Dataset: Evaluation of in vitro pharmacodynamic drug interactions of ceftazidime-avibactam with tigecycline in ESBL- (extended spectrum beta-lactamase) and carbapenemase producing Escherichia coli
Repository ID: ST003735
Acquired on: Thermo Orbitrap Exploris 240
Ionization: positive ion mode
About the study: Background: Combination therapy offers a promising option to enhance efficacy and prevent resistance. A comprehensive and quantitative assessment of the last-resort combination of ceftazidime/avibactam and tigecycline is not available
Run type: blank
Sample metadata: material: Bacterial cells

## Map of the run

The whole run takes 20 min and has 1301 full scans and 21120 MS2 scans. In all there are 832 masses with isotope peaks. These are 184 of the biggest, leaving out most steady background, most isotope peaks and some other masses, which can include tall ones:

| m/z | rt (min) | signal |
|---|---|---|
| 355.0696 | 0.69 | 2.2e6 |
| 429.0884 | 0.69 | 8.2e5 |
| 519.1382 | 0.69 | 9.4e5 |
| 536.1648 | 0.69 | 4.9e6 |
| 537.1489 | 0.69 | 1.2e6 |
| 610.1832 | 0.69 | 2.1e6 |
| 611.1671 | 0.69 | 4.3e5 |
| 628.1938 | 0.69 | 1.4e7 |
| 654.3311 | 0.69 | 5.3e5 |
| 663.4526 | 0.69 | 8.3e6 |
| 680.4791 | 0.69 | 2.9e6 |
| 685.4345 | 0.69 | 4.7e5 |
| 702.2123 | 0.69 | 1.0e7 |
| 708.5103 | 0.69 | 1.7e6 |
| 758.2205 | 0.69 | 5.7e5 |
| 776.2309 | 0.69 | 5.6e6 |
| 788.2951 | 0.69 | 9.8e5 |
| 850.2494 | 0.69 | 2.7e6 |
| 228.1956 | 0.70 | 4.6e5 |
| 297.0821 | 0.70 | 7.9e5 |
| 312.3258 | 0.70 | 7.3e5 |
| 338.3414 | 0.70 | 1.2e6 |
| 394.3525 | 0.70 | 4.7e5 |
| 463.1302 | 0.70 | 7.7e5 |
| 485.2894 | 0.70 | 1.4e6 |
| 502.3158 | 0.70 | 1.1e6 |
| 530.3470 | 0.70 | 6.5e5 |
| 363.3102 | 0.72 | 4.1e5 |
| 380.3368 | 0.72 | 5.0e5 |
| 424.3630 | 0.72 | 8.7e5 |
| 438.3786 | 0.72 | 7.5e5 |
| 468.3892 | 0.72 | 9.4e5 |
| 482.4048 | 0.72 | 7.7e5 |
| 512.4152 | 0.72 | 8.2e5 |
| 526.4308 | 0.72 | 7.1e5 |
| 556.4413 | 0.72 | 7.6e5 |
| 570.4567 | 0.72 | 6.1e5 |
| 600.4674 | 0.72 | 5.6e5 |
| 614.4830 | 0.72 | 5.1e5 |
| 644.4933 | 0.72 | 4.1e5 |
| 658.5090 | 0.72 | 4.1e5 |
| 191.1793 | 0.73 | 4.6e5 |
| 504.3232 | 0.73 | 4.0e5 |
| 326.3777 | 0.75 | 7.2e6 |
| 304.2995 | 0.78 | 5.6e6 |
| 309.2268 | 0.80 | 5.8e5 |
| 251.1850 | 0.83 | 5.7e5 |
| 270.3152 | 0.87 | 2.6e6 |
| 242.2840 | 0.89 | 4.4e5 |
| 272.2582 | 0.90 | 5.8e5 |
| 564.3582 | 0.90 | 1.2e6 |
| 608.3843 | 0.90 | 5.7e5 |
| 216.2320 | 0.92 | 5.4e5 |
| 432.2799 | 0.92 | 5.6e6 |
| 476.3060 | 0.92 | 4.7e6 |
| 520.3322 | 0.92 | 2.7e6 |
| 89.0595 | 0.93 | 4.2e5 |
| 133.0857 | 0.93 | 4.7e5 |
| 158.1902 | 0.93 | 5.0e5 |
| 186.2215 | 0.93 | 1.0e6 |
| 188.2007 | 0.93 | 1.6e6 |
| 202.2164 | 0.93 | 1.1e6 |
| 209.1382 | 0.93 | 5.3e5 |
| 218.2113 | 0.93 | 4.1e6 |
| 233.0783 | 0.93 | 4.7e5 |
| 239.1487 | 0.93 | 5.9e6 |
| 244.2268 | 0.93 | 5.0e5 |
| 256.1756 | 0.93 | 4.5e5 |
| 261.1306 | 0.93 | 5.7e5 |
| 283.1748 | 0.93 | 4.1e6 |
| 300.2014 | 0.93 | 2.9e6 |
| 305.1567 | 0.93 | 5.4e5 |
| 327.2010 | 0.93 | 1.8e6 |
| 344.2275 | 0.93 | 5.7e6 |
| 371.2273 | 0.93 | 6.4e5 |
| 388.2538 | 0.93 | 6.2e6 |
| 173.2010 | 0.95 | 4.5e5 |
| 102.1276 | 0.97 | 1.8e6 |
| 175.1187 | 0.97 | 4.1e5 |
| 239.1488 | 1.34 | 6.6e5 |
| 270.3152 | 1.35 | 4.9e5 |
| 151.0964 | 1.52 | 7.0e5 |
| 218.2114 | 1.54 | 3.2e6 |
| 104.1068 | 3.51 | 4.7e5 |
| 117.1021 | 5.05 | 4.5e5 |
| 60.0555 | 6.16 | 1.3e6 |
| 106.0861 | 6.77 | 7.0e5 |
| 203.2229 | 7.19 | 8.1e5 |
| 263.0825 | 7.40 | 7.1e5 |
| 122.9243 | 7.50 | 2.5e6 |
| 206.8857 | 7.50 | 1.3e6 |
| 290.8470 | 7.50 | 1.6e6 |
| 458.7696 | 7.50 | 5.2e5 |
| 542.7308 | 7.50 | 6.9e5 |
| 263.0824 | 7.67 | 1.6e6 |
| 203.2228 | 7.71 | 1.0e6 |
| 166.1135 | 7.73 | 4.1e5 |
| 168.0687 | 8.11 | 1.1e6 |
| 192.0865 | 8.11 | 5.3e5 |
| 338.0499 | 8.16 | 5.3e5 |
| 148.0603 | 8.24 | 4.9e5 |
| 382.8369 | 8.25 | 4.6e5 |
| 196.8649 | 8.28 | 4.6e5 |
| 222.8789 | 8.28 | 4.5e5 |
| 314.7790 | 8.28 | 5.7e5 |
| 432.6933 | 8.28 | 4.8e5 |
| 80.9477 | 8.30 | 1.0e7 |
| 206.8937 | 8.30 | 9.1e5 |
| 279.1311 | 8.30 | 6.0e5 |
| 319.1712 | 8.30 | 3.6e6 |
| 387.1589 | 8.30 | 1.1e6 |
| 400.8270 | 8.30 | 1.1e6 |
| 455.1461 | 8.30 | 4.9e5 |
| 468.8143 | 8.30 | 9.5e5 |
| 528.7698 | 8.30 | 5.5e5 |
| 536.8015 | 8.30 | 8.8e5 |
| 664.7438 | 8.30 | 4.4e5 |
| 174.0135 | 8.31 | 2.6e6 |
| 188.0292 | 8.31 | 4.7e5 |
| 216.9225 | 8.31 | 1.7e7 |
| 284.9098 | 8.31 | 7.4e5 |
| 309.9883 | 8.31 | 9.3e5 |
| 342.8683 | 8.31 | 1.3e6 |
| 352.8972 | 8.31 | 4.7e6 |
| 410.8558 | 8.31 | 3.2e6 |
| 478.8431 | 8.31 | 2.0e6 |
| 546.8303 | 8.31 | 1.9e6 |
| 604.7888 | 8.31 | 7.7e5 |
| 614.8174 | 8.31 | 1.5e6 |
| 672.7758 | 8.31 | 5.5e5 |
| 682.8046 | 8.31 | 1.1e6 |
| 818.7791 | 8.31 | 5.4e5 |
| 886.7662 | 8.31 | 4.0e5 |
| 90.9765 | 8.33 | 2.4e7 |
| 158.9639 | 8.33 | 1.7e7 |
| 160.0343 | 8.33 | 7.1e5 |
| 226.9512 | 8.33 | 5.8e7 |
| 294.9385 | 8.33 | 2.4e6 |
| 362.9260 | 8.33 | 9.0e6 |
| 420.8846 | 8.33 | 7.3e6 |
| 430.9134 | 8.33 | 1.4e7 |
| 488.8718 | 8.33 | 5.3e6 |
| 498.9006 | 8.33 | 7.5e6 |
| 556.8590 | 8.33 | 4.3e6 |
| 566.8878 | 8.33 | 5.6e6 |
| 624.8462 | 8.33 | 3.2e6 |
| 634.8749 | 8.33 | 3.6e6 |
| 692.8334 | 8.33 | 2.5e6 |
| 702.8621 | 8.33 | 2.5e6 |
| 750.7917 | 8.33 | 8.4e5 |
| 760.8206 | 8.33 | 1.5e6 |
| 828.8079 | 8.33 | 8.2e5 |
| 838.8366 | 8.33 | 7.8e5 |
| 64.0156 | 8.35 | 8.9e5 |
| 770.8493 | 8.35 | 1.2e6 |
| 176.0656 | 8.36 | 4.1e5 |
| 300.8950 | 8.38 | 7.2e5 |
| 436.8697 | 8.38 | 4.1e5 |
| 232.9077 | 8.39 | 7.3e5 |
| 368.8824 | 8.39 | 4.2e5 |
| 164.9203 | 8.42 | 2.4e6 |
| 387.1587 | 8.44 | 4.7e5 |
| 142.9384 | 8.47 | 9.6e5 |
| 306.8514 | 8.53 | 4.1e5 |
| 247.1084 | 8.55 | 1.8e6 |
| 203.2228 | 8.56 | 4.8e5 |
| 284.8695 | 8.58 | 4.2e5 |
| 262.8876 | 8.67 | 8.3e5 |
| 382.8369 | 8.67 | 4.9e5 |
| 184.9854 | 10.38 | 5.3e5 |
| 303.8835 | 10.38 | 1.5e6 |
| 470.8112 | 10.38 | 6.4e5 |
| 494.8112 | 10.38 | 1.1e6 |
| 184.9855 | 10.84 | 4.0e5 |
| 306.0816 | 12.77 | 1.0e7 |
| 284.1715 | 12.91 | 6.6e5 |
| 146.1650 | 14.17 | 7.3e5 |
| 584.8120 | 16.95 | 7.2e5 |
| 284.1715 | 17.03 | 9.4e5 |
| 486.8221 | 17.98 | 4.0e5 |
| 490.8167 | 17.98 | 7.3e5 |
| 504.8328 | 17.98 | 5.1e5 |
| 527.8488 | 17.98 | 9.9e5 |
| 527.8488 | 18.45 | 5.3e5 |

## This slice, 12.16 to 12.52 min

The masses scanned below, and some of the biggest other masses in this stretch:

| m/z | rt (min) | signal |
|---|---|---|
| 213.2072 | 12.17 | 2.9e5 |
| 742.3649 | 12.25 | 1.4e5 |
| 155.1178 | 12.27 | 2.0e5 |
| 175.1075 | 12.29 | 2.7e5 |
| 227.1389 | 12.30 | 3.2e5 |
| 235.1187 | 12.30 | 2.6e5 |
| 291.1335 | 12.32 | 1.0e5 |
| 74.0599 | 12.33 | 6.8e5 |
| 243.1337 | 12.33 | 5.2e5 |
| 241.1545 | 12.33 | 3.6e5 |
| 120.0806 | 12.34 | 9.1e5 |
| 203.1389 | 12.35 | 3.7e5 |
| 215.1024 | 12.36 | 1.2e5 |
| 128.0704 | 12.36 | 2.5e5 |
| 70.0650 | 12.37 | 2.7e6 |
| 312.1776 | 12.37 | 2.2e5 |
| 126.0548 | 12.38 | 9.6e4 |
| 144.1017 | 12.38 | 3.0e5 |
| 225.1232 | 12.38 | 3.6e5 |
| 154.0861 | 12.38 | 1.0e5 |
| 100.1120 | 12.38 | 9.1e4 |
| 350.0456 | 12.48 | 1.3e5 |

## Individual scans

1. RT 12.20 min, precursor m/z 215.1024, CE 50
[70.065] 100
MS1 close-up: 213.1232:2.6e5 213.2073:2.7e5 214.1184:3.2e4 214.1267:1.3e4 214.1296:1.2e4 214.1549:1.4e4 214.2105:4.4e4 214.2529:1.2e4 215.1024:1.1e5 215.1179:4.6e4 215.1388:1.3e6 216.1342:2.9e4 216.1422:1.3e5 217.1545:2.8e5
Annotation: Likely formula C9H14N2O4 ([M+H]+, ion C9H15N2O4+). Likely class: Carboxylic acids and derivatives. The spectrum may be mixed.
Peaks:
- 70.065 C4H8N+

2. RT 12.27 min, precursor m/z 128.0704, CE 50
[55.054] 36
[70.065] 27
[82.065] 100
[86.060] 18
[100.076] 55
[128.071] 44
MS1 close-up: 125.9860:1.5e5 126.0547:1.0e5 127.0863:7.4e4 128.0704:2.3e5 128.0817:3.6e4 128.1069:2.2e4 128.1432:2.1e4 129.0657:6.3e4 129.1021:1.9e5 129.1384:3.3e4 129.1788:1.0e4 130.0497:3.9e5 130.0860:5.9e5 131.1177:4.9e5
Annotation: Likely formula C6H9NO2 ([M+H]+, ion C6H10NO2+).
Peaks:
- 55.054 C4H7+ (C2H3NO2 lost)
- 70.065 C4H8N+ (C2H2O2 lost)
- 82.065 C5H8N+ (CH2O2 lost)
- 86.060 C4H8NO+ (C2H2O lost)
- 100.076 C5H10NO+ (CO lost)
- 128.071 C6H10NO2+ (precursor)

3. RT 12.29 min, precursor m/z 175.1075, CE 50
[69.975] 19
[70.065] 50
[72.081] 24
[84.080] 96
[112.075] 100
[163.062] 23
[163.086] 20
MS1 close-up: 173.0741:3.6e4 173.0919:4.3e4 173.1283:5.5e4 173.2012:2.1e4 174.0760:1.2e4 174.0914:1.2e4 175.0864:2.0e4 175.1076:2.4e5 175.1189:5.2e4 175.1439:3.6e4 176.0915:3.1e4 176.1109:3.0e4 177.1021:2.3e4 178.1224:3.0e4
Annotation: Composition C7H15N2O3+; not identified further. Likely class: Carboxylic acids and derivatives.
Chance of each structure for C7H14N2O3 [M+H]+:
- N-epsilon-Formyl-L-lysine, NC(CCCCNC=O)C(=O)O, p=14%
- not listed, p=86%
Peaks:
- 70.065 C4H8N+
- 72.081 C4H10N+
- 84.080 C5H10N+ (C2H5NO3 lost)
- 112.075 C6H10NO+ (CH5NO2 lost)

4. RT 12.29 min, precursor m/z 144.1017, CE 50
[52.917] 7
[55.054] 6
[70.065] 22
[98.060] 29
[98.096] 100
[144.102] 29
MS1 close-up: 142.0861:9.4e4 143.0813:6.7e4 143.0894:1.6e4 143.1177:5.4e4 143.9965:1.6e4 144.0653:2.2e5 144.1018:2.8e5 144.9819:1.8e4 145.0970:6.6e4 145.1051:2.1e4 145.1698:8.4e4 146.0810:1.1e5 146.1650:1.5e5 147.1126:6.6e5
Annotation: Composition C7H14NO2+; not identified further. Likely class: Carboxylic acids and derivatives.
Peaks:
- 55.054 C4H7+ (C3H7NO2 lost)
- 70.065 C4H8N+ (C3H6O2 lost)
- 98.060 C5H8NO+ (C2H6O lost)
- 98.096 C6H12N+ (CH2O2 lost)
- 144.102 C7H14NO2+ (precursor)

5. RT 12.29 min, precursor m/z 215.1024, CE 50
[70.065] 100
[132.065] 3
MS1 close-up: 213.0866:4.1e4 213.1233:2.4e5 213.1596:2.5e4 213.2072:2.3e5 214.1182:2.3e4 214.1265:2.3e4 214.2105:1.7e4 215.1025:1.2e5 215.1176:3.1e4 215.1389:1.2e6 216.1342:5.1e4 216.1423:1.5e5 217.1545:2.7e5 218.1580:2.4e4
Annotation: Likely formula C9H14N2O4 ([M+H]+, ion C9H15N2O4+). Likely class: Carboxylic acids and derivatives.
Peaks:
- 70.065 C4H8N+

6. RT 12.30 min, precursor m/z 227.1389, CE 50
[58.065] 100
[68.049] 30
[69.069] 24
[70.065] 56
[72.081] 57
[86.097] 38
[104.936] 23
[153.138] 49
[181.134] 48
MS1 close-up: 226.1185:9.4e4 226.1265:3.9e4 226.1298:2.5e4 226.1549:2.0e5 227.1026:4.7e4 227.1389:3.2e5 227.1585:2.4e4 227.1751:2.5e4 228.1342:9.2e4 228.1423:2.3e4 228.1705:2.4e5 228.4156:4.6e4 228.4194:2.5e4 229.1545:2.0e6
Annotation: Likely formula C11H18N2O3 ([M+H]+, ion C11H19N2O3+). Likely class: Carboxylic acids and derivatives.
Chance of each structure for C11H18N2O3 [M+H]+:
- cyclo(L-Leu-L-4-Hyp), CC(C)CC1NC(=O)C2CC(O)CN2C1=O, p=12%
- CC(C)CC1NC(=O)C2C(O)CCN2C1=O, p=10%
- CCC(C)C1NC(=O)C2C(O)CCN2C1=O, p=7%
- CCC(C)C1NC(=O)C2CCC(O)N2C1=O, p=4%
- Staphyloamide A, CCC(C)C1NC(=O)C2(O)CCCN2C1=O, p=4%
- not listed, p=63%
Peaks:
- 58.065 C3H8N+
- 68.049 C4H6N+
- 69.069 C5H9+
- 70.065 C4H8N+
- 72.081 C4H10N+
- 86.097 C5H12N+
- 153.138 C9H17N2+ (C2H2O3 lost)
- 181.134 C10H17N2O+ (CH2O2 lost)

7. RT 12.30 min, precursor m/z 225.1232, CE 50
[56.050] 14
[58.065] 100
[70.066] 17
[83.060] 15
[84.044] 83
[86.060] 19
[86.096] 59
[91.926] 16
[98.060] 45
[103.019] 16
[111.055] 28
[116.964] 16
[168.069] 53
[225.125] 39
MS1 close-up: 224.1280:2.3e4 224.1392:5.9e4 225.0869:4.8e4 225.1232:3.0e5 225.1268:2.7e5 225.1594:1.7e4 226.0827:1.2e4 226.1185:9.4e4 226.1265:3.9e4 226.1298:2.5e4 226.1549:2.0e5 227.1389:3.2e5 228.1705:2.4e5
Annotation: Composition C11H17N2O3+; not identified further.
Peaks:
- 56.050 C3H6N+
- 58.065 C3H8N+
- 70.066 C4H8N+
- 83.060 C4H7N2+
- 84.044 C4H6NO+
- 86.060 C4H8NO+
- 86.096 C5H12N+
- 98.060 C5H8NO+
- 111.055 C5H7N2O+
- 225.125 C11H17N2O3+ (precursor)

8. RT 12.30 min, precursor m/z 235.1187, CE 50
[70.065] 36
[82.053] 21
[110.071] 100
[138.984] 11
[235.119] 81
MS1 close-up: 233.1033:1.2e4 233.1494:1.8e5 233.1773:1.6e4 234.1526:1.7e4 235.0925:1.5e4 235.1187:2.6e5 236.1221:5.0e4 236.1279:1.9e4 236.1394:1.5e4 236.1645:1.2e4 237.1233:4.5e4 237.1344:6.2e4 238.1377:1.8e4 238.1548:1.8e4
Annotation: Cyclo(his-pro), O=C1C(Cc2cnc[nH]2)N=C(O)C2CCCN12; C11H14N4O2, [M+H]+. No standard was run. Likely class: Carboxylic acids and derivatives.
Chance of each structure for C11H14N4O2 [M+H]+:
- Cyclo(his-pro), O=C1C(Cc2cnc[nH]2)N=C(O)C2CCCN12, p=96%
- not listed, p=4%
Peaks:
- 70.065 C4H8N+ pyrrolinium (proline/pyrrolidine immonium)
- 110.071 C5H8N3+ histidine immonium
- 235.119 C11H15N4O2+ (precursor)

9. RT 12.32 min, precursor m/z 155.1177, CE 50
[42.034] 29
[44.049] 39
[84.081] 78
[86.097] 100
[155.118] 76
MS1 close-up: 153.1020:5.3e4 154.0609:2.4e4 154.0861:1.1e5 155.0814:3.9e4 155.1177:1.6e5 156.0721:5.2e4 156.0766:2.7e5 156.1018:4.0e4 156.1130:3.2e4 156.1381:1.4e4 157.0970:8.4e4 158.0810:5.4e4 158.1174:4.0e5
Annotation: Composition C8H15N2O+; not identified further.
Peaks:
- 42.034 C2H4N+
- 44.049 C2H6N+
- 84.081 C5H10N+ (C3H5NO lost)
- 86.097 C5H12N+ (C3H3NO lost)
- 155.118 C8H15N2O+ (precursor)

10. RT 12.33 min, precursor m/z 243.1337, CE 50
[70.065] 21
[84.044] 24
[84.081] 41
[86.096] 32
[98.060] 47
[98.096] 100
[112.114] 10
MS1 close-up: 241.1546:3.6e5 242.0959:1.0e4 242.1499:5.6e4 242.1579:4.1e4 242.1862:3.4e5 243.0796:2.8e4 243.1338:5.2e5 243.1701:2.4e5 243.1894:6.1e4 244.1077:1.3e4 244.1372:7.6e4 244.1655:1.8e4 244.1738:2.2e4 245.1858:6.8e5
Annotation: Composition C11H19N2O4+; not identified further.
Peaks:
- 70.065 C4H8N+
- 84.044 C4H6NO+
- 84.081 C5H10N+
- 86.096 C5H12N+
- 98.060 C5H8NO+
- 98.096 C6H12N+

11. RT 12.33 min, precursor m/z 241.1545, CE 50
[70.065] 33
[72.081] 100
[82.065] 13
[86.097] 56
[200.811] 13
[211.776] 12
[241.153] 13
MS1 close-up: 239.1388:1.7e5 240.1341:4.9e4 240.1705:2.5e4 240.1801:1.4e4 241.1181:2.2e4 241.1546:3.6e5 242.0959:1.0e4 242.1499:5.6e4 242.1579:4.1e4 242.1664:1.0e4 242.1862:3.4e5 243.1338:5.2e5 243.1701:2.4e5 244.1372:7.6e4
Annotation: Composition C12H21N2O3+; not identified further. Likely class: Carboxylic acids and derivatives.
Peaks:
- 70.065 C4H8N+
- 72.081 C4H10N+
- 82.065 C5H8N+
- 86.097 C5H12N+
- 241.153 C12H21N2O3+ (precursor)

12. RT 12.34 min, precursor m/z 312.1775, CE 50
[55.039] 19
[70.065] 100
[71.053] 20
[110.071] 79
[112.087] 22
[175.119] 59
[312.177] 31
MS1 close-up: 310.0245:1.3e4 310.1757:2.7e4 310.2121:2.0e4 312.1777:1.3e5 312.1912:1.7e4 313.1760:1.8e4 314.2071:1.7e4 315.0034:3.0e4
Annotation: Likely formula C12H21N7O3 ([M+H]+, ion C12H22N7O3+). Likely class: Carboxylic acids and derivatives.
Chance of each structure for C12H21N7O3 [M+H]+:
- histidylarginine, NC(N)=NCCCC(NC(=O)C(N)Cc1cnc[nH]1)C(=O)O, p=16%
- arginylhistidine, N=C(N)NCCCC(N)C(=O)NC(Cc1cnc[nH]1)C(=O)O, p=15%
- NC(N)=NCCCC(N)C(=O)n1cnc(CC(N)C(=O)O)c1, p=4%
- not listed, p=65%
Peaks:
- 70.065 C4H8N+
- 110.071 C5H8N3+
- 112.087 C5H10N3+
- 175.119 C6H15N4O2+
- 312.177 C12H22N7O3+ (precursor)

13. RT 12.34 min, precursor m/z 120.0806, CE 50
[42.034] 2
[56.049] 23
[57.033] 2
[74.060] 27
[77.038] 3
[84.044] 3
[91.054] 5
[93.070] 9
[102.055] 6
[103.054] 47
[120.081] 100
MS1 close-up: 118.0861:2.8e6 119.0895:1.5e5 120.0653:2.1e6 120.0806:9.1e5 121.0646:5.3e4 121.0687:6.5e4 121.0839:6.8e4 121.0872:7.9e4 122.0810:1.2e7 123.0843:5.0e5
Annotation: Composition C8H10N+; not identified further. May be an in-source fragment.
Peaks:
- 42.034 C2H4N+ (C6H6 lost)
- 56.049 C3H6N+ (C5H4 lost)
- 77.038 C6H5+ (C2H5N lost)
- 91.054 C7H7+ (CH3N lost)
- 93.070 C7H9+ (HCN lost)
- 103.054 C8H7+ (NH3 lost)
- 120.081 C8H10N+ (precursor)

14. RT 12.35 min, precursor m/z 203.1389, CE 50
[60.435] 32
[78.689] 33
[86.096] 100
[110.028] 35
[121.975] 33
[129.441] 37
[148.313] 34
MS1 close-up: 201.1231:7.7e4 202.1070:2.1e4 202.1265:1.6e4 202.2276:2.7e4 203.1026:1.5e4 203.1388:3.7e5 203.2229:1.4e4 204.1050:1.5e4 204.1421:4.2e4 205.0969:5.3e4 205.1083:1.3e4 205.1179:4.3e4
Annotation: Best ion formula, uncertain: C9H19N2O3+. Much of the strong signal is not assigned to this ion.

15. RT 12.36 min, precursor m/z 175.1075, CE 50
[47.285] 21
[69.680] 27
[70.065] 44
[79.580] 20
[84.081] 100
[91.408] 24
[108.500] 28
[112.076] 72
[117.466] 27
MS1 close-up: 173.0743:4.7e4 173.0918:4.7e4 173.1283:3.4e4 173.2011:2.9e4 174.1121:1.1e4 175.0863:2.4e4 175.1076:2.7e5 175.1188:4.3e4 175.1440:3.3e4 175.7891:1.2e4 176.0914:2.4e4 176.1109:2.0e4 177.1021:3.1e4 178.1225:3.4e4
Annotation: Composition C7H15N2O3+; not identified further. Likely class: Carboxylic acids and derivatives.
Chance of each structure for C7H14N2O3 [M+H]+:
- N-epsilon-Formyl-L-lysine, NC(CCCCNC=O)C(=O)O, p=14%
- not listed, p=86%
Peaks:
- 70.065 C4H8N+
- 84.081 C5H10N+ (C2H5NO3 lost)
- 112.076 C6H10NO+ (CH5NO2 lost)

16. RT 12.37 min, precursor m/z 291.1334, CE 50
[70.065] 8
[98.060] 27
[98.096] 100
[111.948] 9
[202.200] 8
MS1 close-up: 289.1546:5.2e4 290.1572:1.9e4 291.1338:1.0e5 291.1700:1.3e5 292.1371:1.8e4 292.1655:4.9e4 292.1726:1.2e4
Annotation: Likely formula C15H18N2O4 ([M+H]+, ion C15H19N2O4+). The spectrum may be mixed.
Peaks:
- 70.065 C4H8N+
- 98.060 C5H8NO+
- 98.096 C6H12N+

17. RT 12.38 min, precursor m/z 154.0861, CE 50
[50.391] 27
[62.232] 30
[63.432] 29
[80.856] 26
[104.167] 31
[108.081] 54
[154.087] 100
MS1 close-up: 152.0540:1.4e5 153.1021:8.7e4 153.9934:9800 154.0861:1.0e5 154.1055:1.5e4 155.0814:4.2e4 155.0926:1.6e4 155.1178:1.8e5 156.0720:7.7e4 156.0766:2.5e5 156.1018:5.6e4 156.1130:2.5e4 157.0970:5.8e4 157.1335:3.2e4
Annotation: Composition C8H12NO2+; not identified further. This scan alone may not settle the call.

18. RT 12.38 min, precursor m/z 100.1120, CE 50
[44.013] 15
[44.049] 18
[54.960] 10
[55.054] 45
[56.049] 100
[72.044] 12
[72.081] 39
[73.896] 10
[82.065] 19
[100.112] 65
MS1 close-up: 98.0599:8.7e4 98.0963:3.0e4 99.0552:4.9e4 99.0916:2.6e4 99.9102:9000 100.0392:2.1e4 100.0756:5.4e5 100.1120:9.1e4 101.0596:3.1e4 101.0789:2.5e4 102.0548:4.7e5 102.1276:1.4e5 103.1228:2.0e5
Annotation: Likely formula C6H13N ([M+H]+, ion C6H14N+). The spectrum may be mixed.
Chance of each structure for C6H13N [M+H]+:
- Cyclohexylamine, NC1CCCCC1, p=5%
- 4-Methylpiperidine, CC1CCNCC1, p=5%
- Hexamethyleneimine, C1CCCNCC1, p=4%
- not listed, p=86%
Peaks:
- 44.049 C2H6N+ (C4H8 lost)
- 55.054 C4H7+ (C2H7N lost)
- 56.049 C3H6N+ (C3H8 lost)
- 72.081 C4H10N+ (C2H4 lost)
- 100.112 C6H14N+ (precursor)

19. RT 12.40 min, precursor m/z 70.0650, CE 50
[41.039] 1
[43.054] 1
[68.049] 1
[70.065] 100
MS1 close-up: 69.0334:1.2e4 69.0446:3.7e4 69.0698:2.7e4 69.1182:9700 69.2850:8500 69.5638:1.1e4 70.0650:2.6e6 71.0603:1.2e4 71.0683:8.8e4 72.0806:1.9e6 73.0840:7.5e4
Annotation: Composition C4H8N+; not identified further.
Peaks:
- 41.039 C3H5+ (CH3N lost)
- 43.054 C3H7+ (HCN lost)
- 70.065 C4H8N+ (precursor)

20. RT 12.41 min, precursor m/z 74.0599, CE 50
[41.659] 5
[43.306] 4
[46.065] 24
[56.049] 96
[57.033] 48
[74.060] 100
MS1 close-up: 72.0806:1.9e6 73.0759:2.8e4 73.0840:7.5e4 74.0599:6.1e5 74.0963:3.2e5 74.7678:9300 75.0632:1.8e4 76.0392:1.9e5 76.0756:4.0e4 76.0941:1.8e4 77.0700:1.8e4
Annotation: Likely formula C3H7NO ([M+H]+, ion C3H8NO+).
Chance of each structure for C3H7NO [M+H]+:
- Aminoacetone, CC(=O)CN, p=39%
- Propanamide, CCC(N)=O, p=9%
- 2-aminoprop-2-en-1-ol, C=C(N)CO, p=3%
- not listed, p=49%
Peaks:
- 46.065 C2H8N+ (CO lost)
- 56.049 C3H6N+ (H2O lost)
- 57.033 C3H5O+ (NH3 lost)
- 74.060 C3H8NO+ (precursor)

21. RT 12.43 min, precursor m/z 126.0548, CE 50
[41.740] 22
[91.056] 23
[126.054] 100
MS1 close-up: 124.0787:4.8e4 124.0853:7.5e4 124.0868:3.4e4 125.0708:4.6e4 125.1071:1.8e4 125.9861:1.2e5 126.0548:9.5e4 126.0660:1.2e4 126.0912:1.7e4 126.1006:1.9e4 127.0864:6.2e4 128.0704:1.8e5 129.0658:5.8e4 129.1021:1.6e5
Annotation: Best ion formula, uncertain: C6H8NO2+. This scan alone may not settle the call. The spectrum may be mixed.

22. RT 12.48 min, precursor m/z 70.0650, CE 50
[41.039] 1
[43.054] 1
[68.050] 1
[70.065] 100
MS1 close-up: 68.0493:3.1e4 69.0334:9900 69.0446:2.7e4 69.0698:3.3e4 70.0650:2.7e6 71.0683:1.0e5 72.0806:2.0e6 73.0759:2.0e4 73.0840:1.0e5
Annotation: Composition C4H8N+; not identified further.
Peaks:
- 41.039 C3H5+ (CH3N lost)
- 43.054 C3H7+ (HCN lost)
- 70.065 C4H8N+ (precursor)

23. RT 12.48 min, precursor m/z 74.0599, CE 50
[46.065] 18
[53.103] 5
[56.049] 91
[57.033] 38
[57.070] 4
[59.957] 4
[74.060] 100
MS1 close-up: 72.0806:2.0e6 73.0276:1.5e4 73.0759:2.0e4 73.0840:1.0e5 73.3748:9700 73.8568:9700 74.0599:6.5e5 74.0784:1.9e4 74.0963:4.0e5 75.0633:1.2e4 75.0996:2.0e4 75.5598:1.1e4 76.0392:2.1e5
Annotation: Likely formula C3H7NO ([M+H]+, ion C3H8NO+).
Chance of each structure for C3H7NO [M+H]+:
- Aminoacetone, CC(=O)CN, p=39%
- Propanamide, CCC(N)=O, p=9%
- 2-aminoprop-2-en-1-ol, C=C(N)CO, p=3%
- not listed, p=49%
Peaks:
- 46.065 C2H8N+ (CO lost)
- 56.049 C3H6N+ (H2O lost)
- 57.033 C3H5O+ (NH3 lost)
- 74.060 C3H8NO+ (precursor)

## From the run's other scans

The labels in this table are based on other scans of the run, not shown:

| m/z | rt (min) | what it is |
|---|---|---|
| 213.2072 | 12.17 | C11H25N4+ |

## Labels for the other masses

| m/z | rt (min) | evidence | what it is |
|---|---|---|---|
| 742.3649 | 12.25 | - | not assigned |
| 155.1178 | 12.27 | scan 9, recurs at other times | C8H15N2O+ (perhaps background, or a peak's tail) |
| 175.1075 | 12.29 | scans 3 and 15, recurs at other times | C7H15N2O3+ (perhaps background, or a peak's tail) |
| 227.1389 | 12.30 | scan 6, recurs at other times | probably C11H18N2O3 [M+H]+ (perhaps background, or a peak's tail) |
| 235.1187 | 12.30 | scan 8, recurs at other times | Cyclo(his-pro), C11H14N4O2 [M+H]+ (perhaps background, or a peak's tail) |
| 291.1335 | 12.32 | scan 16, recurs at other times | probably C15H18N2O4 [M+H]+ (the spectrum may be mixed) (perhaps background, or a peak's tail) |
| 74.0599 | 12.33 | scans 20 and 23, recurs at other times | probably C3H7NO [M+H]+ (perhaps background, or a peak's tail) |
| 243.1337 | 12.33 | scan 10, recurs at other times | C11H19N2O4+ (perhaps background, or a peak's tail) |
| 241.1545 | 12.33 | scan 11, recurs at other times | C12H21N2O3+ (perhaps background, or a peak's tail) |
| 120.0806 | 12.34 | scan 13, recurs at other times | C8H10N+ (perhaps background, or a peak's tail) |
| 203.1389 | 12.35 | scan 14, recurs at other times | tentatively C9H19N2O3+ (the spectrum may be mixed) (perhaps background, or a peak's tail) |
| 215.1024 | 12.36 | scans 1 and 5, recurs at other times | probably C9H14N2O4 [M+H]+ (the spectrum may be mixed) (perhaps background, or a peak's tail) |
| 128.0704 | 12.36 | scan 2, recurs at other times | probably C6H9NO2 [M+H]+ (perhaps background, or a peak's tail) |
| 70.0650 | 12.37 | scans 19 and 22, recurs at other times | C4H8N+ (perhaps background, or a peak's tail) |
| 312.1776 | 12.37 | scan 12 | probably C12H21N7O3 [M+H]+ |
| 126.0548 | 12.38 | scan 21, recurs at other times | tentatively C6H8NO2+ (the spectrum may be mixed) (perhaps background, or a peak's tail) |
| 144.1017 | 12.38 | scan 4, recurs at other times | C7H14NO2+ (perhaps background, or a peak's tail) |
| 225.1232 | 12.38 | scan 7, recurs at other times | C11H17N2O3+ (perhaps background, or a peak's tail) |
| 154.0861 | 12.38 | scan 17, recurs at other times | probably C8H12NO2+ (perhaps background, or a peak's tail) |
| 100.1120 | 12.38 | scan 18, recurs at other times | probably C6H13N [M+H]+ (the spectrum may be mixed) (perhaps background, or a peak's tail) |
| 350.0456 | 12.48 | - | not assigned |